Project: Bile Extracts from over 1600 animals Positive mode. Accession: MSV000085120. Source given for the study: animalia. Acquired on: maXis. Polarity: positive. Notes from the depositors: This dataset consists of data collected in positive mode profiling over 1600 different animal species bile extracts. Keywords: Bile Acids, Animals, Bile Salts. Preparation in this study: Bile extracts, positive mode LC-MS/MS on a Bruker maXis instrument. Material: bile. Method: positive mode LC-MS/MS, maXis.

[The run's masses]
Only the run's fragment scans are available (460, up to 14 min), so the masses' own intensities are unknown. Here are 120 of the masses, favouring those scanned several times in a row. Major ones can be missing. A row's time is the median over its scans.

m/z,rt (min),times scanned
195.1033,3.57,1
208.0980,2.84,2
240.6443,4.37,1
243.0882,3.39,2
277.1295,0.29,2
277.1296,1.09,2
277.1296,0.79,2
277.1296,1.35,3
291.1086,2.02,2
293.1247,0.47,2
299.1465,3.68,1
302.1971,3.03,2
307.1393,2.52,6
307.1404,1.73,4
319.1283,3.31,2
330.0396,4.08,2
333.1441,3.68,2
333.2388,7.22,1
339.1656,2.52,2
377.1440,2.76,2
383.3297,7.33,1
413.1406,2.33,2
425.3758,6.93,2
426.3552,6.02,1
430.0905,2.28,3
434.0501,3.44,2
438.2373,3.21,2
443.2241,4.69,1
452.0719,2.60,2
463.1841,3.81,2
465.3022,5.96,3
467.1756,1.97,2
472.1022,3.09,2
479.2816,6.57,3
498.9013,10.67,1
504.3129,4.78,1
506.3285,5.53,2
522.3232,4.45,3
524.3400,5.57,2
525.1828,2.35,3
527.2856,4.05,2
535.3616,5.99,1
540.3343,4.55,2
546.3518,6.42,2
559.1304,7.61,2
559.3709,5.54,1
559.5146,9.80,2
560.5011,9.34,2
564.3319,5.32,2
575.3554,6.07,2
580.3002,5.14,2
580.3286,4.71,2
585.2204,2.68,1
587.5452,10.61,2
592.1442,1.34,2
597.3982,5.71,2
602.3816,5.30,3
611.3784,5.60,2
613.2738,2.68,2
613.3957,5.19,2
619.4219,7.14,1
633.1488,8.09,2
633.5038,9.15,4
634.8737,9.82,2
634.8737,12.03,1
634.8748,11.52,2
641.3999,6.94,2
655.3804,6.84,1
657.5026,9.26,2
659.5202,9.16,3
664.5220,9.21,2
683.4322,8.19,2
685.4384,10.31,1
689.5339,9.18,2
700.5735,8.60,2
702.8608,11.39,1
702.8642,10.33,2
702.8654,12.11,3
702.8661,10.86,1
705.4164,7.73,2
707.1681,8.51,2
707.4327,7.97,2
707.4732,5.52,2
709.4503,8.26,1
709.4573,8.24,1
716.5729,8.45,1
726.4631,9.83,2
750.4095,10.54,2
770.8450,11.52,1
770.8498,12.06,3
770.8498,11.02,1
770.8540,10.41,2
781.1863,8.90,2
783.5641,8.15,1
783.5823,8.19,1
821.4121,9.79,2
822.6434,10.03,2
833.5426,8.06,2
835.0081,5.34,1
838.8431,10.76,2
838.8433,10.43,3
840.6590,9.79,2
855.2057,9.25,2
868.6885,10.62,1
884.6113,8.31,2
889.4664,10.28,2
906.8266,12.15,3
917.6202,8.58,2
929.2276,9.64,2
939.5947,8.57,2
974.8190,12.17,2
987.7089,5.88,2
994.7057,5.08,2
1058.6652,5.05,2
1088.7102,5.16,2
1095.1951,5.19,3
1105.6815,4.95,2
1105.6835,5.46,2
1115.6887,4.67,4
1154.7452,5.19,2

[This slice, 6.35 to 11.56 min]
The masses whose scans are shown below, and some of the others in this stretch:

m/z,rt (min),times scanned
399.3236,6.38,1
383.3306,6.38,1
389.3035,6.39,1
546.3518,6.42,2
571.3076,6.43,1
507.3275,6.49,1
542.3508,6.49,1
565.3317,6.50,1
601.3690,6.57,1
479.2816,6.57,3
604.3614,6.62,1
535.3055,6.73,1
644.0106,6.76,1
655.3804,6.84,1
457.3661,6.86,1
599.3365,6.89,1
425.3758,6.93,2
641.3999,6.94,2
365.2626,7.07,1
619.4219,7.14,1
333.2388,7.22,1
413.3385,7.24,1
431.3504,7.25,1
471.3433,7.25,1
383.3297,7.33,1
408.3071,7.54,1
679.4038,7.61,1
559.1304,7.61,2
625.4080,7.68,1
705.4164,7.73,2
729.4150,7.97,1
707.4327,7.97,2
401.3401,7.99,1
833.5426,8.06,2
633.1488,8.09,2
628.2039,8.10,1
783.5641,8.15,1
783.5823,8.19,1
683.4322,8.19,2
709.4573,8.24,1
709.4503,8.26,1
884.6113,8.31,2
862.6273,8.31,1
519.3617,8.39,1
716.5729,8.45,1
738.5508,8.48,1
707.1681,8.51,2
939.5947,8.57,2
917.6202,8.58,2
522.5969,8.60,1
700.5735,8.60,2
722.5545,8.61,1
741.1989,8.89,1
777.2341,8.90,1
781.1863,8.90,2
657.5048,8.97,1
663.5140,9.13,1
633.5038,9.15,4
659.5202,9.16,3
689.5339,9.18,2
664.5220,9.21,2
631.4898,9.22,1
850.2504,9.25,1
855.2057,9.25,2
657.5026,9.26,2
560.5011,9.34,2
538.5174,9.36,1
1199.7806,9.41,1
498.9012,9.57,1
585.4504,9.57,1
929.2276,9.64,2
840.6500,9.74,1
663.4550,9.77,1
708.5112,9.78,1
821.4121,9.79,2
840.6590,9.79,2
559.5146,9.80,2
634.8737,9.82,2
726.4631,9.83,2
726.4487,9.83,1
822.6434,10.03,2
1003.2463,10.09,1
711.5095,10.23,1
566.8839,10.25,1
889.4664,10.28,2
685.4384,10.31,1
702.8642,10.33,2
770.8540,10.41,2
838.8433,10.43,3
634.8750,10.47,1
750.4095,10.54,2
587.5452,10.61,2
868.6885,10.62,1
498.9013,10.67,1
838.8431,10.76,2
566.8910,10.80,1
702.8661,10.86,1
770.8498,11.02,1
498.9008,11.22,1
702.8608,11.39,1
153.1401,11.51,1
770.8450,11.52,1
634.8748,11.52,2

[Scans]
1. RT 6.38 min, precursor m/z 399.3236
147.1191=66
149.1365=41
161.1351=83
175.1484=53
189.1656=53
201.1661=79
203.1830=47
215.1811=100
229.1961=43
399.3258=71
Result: Ion formula C27H43O2+; adduct and structure open. A better scan would help confirm this. Much of the strong signal is not assigned to this ion.

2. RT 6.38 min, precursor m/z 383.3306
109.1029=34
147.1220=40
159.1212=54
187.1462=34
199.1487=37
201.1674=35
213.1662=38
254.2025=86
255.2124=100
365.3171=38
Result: Ion formula probably C27H43O+. A better scan would help confirm this. Much of the strong signal is not assigned to this ion.

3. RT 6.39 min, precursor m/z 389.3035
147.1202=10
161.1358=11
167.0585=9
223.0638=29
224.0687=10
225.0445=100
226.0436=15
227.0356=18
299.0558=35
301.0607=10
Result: Likely siloxane background ion. Estimated probability 0.95.

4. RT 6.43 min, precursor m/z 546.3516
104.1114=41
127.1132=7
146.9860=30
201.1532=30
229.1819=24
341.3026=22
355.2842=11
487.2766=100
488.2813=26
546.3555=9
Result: Losses from the precursor: C3H9N to 487.2766. Ion formula probably C26H54NNaO7P+. A better scan would help confirm this.

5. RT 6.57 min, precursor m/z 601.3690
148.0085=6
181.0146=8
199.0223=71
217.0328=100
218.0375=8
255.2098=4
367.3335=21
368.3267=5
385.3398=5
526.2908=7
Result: Likely formula C33H54O8 ([M+Na]+, ion C33H54NaO8+). Estimated probability 0.89. Likely class: Steroids and steroid derivatives.

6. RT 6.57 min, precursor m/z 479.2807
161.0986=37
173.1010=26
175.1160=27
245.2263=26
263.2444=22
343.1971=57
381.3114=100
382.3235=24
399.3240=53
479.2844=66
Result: Losses from the precursor: SO3 to 399.3240. Ion formula probably C27H43O5S+.

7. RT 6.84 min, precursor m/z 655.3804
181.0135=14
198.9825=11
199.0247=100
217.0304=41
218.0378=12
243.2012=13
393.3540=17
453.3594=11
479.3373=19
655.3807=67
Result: Ion formula probably C36H56NaO9+. Estimated probability 0.71.

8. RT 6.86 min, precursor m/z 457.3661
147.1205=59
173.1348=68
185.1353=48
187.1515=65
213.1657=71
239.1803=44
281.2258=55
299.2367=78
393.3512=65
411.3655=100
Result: Losses from the precursor: CH2O2 + H2O to 393.3512. Ion formula probably C30H49O3+. A better scan would help confirm this. Much of the strong signal is not assigned to this ion.

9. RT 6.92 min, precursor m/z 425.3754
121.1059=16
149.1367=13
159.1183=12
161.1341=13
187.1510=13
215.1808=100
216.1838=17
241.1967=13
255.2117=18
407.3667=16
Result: Losses from the precursor: H2O to 407.3667. Ion formula probably C30H49O+. A better scan would help confirm this. Estimated probability 0.80.

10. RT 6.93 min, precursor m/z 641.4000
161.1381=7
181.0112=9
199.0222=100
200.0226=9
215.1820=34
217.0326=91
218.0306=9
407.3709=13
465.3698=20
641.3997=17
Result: Losses from the precursor: C6H8O6 to 465.3698. Fragments: 465.3698 C30H50NaO2+, 217.0326 C6H10NaO7+, 199.0222 C6H8NaO6+. Likely formula C36H58O8 ([M+Na]+, ion C36H58NaO8+). Estimated probability 0.86.

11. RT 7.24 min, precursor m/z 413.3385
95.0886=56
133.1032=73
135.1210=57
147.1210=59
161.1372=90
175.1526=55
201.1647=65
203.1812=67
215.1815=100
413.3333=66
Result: Formula: undetermined. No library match.

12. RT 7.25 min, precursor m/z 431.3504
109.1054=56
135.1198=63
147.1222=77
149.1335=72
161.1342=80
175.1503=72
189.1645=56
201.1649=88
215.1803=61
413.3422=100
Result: Losses from the precursor: H2O to 413.3422. Ion formula probably C28H47O3+. A better scan would help confirm this. Much of the strong signal is not assigned to this ion.

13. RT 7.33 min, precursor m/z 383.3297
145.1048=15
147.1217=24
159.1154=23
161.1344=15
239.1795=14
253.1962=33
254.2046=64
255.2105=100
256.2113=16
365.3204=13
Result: Losses from the precursor: H2O to 365.3204. Formula candidates: C27H43O+ 0.85. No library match.

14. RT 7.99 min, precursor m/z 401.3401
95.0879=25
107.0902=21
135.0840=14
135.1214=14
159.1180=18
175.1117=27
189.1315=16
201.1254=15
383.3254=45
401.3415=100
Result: Ion formula C27H45O2+; adduct and structure open.

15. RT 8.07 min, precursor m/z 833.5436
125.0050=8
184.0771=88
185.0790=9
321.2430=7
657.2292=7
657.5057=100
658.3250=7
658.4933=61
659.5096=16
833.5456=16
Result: Ion formula probably C46H78N2O9P+. Estimated probability 0.61.

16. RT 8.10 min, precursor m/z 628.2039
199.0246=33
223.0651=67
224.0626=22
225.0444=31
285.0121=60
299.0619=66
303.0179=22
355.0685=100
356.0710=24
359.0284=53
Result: Likely siloxane background ion. Estimated probability 0.95.

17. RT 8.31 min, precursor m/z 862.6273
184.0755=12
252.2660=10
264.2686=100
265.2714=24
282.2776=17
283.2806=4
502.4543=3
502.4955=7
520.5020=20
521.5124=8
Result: Likely the lipid Hex2Cer 34:1;O2 (C46H87NO13, [M+H]+). A better scan would help confirm this. Estimated probability 0.81.

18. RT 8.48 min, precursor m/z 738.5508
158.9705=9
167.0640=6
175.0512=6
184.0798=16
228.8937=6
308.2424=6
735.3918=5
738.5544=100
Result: Ion formula C40H77NNaO9+; adduct and structure open. Another ion of the same compound would help confirm this.

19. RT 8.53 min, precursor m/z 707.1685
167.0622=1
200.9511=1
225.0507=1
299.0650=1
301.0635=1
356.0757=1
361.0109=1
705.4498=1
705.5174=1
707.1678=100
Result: Likely siloxane background ion. A better scan would help confirm this. Estimated probability 0.93.

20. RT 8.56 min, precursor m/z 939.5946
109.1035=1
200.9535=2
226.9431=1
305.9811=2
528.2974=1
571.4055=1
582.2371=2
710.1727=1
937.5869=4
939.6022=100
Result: Ion formula probably C51H88O13P+. A better scan would help confirm this.

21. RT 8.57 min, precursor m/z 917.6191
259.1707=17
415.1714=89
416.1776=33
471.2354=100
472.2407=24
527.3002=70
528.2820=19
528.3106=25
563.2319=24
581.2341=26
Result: Tentatively CC(C)(C)c1cc(CCC(=O)OCC(CO)(COC(=O)CCc2cc(C(C)(C)C)c(O)c(C(C)(C)C)c2)COC(=O)CCc2cc(C(C)(C)C)c(O)c(C(C)(C)C)c2)cc(C(C)(C)C)c1O (C56H84O10, [M+H]+). A better scan would help confirm this. Estimated probability 0.51.
Chance of each structure for C56H84O10 [M+H]+:
- 0.51 CC(C)(C)c1cc(CCC(=O)OCC(CO)(COC(=O)CCc2cc(C(C)(C)C)c(O)c(C(C)(C)C)c2)COC(=O)CCc2cc(C(C)(C)C)c(O)c(C(C)(C)C)c2)cc(C(C)(C)C)c1O
- 0.49 not listed

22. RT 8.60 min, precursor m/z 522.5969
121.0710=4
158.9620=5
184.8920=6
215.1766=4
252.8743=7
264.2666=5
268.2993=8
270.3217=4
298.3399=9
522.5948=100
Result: Ion formula probably C36H76N+.

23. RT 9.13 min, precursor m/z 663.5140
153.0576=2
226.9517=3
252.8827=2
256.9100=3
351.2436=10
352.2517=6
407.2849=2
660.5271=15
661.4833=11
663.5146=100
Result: Ion formula probably C38H72NaO7+. A better scan would help confirm this.

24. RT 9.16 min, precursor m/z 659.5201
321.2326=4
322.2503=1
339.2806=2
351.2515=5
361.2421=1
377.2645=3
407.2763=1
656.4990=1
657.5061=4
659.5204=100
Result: Ion formula probably C39H72NaO6+. A better scan would help confirm this.

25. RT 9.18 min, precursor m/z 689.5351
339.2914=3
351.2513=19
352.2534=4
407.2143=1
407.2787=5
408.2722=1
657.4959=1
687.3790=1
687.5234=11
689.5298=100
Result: Ion formula probably C40H74NaO7+.

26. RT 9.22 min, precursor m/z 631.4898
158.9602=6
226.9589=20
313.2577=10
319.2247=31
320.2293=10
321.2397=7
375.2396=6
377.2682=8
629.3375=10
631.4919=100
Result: Ion formula C37H68NaO6+; adduct and structure open. A better scan would help confirm this.

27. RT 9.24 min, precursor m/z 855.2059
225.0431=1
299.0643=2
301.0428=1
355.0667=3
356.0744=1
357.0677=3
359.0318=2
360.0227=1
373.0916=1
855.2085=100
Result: Ion formula probably C42H40NaO18+. A better scan would help confirm this. Estimated probability 0.71.

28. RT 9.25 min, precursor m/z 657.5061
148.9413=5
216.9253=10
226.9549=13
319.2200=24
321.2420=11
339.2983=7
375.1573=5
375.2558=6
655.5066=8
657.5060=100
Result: Ion formula probably C39H70NaO6+. A better scan would help confirm this.

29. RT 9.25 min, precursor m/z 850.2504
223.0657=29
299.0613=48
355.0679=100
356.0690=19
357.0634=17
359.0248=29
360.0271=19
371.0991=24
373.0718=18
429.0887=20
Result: Likely siloxane background ion. A better scan would help confirm this. Estimated probability 0.93.

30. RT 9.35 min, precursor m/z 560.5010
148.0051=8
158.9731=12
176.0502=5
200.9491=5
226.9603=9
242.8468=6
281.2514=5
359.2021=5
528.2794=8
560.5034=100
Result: Ion formula probably C36H66NO3+. A better scan would help confirm this.

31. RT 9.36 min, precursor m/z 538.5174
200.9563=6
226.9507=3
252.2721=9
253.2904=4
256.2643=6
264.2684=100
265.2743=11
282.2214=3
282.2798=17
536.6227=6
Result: [M+H]+ of Cer 18:1;O2/16:0, C34H67NO3 (rule-based lipid annotation). Double-bond positions are not determined.

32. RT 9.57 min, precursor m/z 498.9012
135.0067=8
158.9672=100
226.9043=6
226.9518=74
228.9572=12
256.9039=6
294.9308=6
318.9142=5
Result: Likely salt cluster ion. Estimated probability 0.80.

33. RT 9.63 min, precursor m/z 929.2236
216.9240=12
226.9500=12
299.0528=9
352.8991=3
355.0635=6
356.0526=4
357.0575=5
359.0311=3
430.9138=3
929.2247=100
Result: Likely siloxane background ion. A better scan would help confirm this. Estimated probability 0.93.

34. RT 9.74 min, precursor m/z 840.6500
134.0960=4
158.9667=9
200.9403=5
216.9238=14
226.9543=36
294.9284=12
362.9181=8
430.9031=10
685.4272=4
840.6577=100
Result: Ion formula probably C48H90NO10+. A better scan would help confirm this.

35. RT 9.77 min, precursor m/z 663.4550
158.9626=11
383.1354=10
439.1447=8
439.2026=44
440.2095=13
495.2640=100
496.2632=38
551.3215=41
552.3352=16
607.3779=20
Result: Likely Tris(2,4-di-tert-butylphenyl)phosphate, CC(C)(C)c1ccc(OP(=O)(Oc2ccc(C(C)(C)C)cc2C(C)(C)C)Oc2ccc(C(C)(C)C)cc2C(C)(C)C)c(C(C)(C)C)c1 (C42H63O4P, [M+H]+). Estimated probability 0.80. Likely class: Organic phosphoric acids and derivatives.
Chance of each structure for C42H63O4P [M+H]+:
- 0.80 Tris(2,4-di-tert-butylphenyl)phosphate, CC(C)(C)c1ccc(OP(=O)(Oc2ccc(C(C)(C)C)cc2C(C)(C)C)Oc2ccc(C(C)(C)C)cc2C(C)(C)C)c(C(C)(C)C)c1
- 0.20 not listed

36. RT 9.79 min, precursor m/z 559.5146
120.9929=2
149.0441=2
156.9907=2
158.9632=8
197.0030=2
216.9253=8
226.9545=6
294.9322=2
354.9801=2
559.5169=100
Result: Likely inorganic or metal-containing ion. Estimated probability 0.80.

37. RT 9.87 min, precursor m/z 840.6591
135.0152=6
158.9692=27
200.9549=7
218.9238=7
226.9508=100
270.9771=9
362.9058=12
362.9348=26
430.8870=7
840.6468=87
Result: Ion formula probably C48H90NO10+. A better scan would help confirm this. Much of the strong signal is not assigned to this ion.

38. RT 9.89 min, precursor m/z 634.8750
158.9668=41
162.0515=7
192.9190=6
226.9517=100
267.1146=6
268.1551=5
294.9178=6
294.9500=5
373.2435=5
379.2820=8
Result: Likely salt cluster ion. Estimated probability 0.80.

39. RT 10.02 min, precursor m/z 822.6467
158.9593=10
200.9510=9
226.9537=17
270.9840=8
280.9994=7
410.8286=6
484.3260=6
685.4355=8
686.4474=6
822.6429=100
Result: Ion formula probably C46H89NNaO9+. A better scan would help confirm this.

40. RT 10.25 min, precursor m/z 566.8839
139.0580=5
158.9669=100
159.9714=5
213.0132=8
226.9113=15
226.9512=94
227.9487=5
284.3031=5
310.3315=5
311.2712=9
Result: Likely salt cluster ion. Estimated probability 0.80.

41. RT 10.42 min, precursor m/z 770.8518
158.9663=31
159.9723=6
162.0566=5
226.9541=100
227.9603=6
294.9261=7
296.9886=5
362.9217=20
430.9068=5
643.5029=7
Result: Likely salt cluster ion. A better scan would help confirm this. Estimated probability 0.88.

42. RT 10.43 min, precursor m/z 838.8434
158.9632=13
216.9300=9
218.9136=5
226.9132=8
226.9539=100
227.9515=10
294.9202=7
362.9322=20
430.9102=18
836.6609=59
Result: Likely salt cluster ion. A better scan would help confirm this. Estimated probability 0.86.

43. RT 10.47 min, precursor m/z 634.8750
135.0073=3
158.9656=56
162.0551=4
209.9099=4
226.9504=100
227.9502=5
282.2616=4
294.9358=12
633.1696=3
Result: Likely salt cluster ion. Estimated probability 0.80.

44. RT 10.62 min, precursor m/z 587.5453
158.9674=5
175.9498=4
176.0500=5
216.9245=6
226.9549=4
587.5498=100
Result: Likely inorganic or metal-containing ion. A better scan would help confirm this. Estimated probability 0.77.

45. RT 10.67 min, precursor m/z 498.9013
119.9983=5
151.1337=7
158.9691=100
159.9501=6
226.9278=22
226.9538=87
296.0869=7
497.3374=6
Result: Likely salt cluster ion. Estimated probability 0.80.

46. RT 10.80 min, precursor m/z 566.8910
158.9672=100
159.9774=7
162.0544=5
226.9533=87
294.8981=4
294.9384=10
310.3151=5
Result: Likely salt cluster ion. Estimated probability 0.80.

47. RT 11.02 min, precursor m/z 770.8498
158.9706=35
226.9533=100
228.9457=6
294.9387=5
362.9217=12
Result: Likely salt cluster ion. Estimated probability 0.90.

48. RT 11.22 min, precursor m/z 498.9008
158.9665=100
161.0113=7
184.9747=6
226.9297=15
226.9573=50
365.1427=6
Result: Likely salt cluster ion. Estimated probability 0.80.

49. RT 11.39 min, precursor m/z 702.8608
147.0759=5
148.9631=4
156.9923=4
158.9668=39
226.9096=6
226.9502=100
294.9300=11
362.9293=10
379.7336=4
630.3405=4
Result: Likely salt cluster ion. A better scan would help confirm this. Estimated probability 0.80.

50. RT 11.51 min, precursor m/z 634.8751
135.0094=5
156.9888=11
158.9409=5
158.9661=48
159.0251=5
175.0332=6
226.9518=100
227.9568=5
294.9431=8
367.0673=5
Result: Likely salt cluster ion. Estimated probability 0.80.

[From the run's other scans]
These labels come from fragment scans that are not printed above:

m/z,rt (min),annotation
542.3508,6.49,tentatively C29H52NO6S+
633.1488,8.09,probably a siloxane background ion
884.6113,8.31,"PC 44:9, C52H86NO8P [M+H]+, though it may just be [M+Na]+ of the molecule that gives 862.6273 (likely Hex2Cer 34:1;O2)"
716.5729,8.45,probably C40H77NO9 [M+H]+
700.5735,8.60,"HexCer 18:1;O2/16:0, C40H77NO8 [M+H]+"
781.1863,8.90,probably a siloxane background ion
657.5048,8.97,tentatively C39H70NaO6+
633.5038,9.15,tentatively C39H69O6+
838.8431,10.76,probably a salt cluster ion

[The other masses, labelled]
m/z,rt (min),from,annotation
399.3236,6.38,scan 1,probably C27H43O2+ (the spectrum may be mixed)
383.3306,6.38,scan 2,tentatively C27H43O+ (the spectrum may be mixed)
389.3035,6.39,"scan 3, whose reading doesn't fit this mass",unlabelled
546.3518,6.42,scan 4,tentatively C26H54NNaO7P+
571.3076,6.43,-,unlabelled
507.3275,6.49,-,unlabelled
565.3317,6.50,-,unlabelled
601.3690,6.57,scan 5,probably C33H54O8 [M+Na]+
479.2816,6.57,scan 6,tentatively C27H43O5S+
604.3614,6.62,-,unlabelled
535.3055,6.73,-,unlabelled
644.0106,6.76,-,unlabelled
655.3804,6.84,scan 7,tentatively C36H56NaO9+
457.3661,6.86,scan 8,tentatively C30H49O3+ (the spectrum may be mixed)
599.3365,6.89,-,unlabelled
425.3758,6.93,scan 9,tentatively C30H49O+
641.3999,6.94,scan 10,probably C36H58O8 [M+Na]+
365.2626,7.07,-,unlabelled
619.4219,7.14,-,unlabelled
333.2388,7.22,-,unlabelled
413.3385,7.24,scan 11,unlabelled
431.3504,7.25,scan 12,tentatively C28H47O3+ (the spectrum may be mixed)
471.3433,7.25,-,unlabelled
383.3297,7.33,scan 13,unlabelled
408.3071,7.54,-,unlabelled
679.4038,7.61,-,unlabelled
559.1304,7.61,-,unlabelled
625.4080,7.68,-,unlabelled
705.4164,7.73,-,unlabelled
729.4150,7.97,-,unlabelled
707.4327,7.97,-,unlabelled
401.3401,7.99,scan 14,probably C27H45O2+
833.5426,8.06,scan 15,tentatively C46H78N2O9P+
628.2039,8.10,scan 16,probably a siloxane background ion
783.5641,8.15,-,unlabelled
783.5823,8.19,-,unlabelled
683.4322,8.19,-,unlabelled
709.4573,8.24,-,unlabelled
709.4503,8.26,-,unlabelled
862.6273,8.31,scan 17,"likely Hex2Cer 34:1;O2, C46H87NO13 [M+H]+"
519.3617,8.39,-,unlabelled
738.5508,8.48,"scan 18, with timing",probably [M+Na]+ of the molecule that gives 716.5729 (C40H77NO9)
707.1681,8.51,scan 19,probably a siloxane background ion
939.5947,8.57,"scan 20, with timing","tentatively C51H88O13P+, though it may just be [M+Na]+ of the molecule that gives 917.6202 (C56H84O10), usually a lab contaminant"
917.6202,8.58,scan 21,"tentatively CC(C)(C)c1cc(CCC(=O)OCC(CO)(COC(=O)CCc2cc(C(C)(C)C)c(O)c(C(C)(C)C)c2)COC(=O)CCc2cc(C(C)(C)C)c(O)c(C(C)(C)C)c2)cc(C(C)(C)C)c1O, C56H84O10 [M+H]+, usually a lab contaminant"
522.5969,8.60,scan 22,tentatively C36H76N+
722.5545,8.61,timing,probably [M+Na]+ of the molecule that gives 700.5735 (HexCer 18:1;O2/16:0)
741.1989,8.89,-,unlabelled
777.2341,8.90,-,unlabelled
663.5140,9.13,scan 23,tentatively C38H72NaO7+
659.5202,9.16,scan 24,tentatively C39H72NaO6+
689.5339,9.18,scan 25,tentatively C40H74NaO7+
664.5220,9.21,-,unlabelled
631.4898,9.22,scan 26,probably C37H68NaO6+
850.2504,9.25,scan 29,probably a siloxane background ion
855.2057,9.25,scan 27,tentatively C42H40NaO18+
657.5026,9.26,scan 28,tentatively C39H70NaO6+
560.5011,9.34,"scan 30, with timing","tentatively C36H66NO3+, though it may just be [M+Na]+ of the molecule that gives 538.5174 (Cer 18:1;O2/16:0)"
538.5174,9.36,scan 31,"Cer 18:1;O2/16:0, C34H67NO3 [M+H]+"
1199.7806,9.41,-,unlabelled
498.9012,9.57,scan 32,probably a salt cluster ion
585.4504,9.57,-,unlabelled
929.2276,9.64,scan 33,probably a siloxane background ion
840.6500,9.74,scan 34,tentatively C48H90NO10+
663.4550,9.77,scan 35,"likely Tris(2,4-di-tert-butylphenyl)phosphate, C42H63O4P [M+H]+, usually a lab contaminant"
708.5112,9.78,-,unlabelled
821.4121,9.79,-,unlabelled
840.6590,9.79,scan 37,tentatively C48H90NO10+ (the spectrum may be mixed)
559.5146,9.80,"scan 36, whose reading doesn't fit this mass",unlabelled
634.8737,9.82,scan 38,probably a salt cluster ion
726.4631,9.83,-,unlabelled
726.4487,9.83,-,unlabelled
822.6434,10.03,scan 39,tentatively C46H89NNaO9+
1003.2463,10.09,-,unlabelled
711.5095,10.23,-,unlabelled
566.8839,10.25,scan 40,probably a salt cluster ion
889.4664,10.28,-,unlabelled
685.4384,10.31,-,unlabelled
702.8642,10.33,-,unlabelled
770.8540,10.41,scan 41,probably a salt cluster ion
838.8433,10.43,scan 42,probably a salt cluster ion
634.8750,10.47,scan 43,probably a salt cluster ion
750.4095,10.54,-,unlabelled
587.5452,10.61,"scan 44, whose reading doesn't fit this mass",unlabelled
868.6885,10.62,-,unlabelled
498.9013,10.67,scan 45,probably a salt cluster ion
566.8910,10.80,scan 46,probably a salt cluster ion
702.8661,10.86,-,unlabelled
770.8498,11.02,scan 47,probably a salt cluster ion
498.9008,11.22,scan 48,probably a salt cluster ion
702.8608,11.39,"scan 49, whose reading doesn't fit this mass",unlabelled
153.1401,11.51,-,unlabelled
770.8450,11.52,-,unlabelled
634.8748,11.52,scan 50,probably a salt cluster ion

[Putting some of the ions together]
- At 8.45 min, 2 masses probably come from one molecule, C40H77NO9: 716.5729 [M+H]+ and 738.5508 [M+Na]+.
- At 8.60 min, 2 masses probably come from one molecule, HexCer 18:1;O2/16:0 (C40H77NO8): 700.5735 [M+H]+ and 722.5545 [M+Na]+.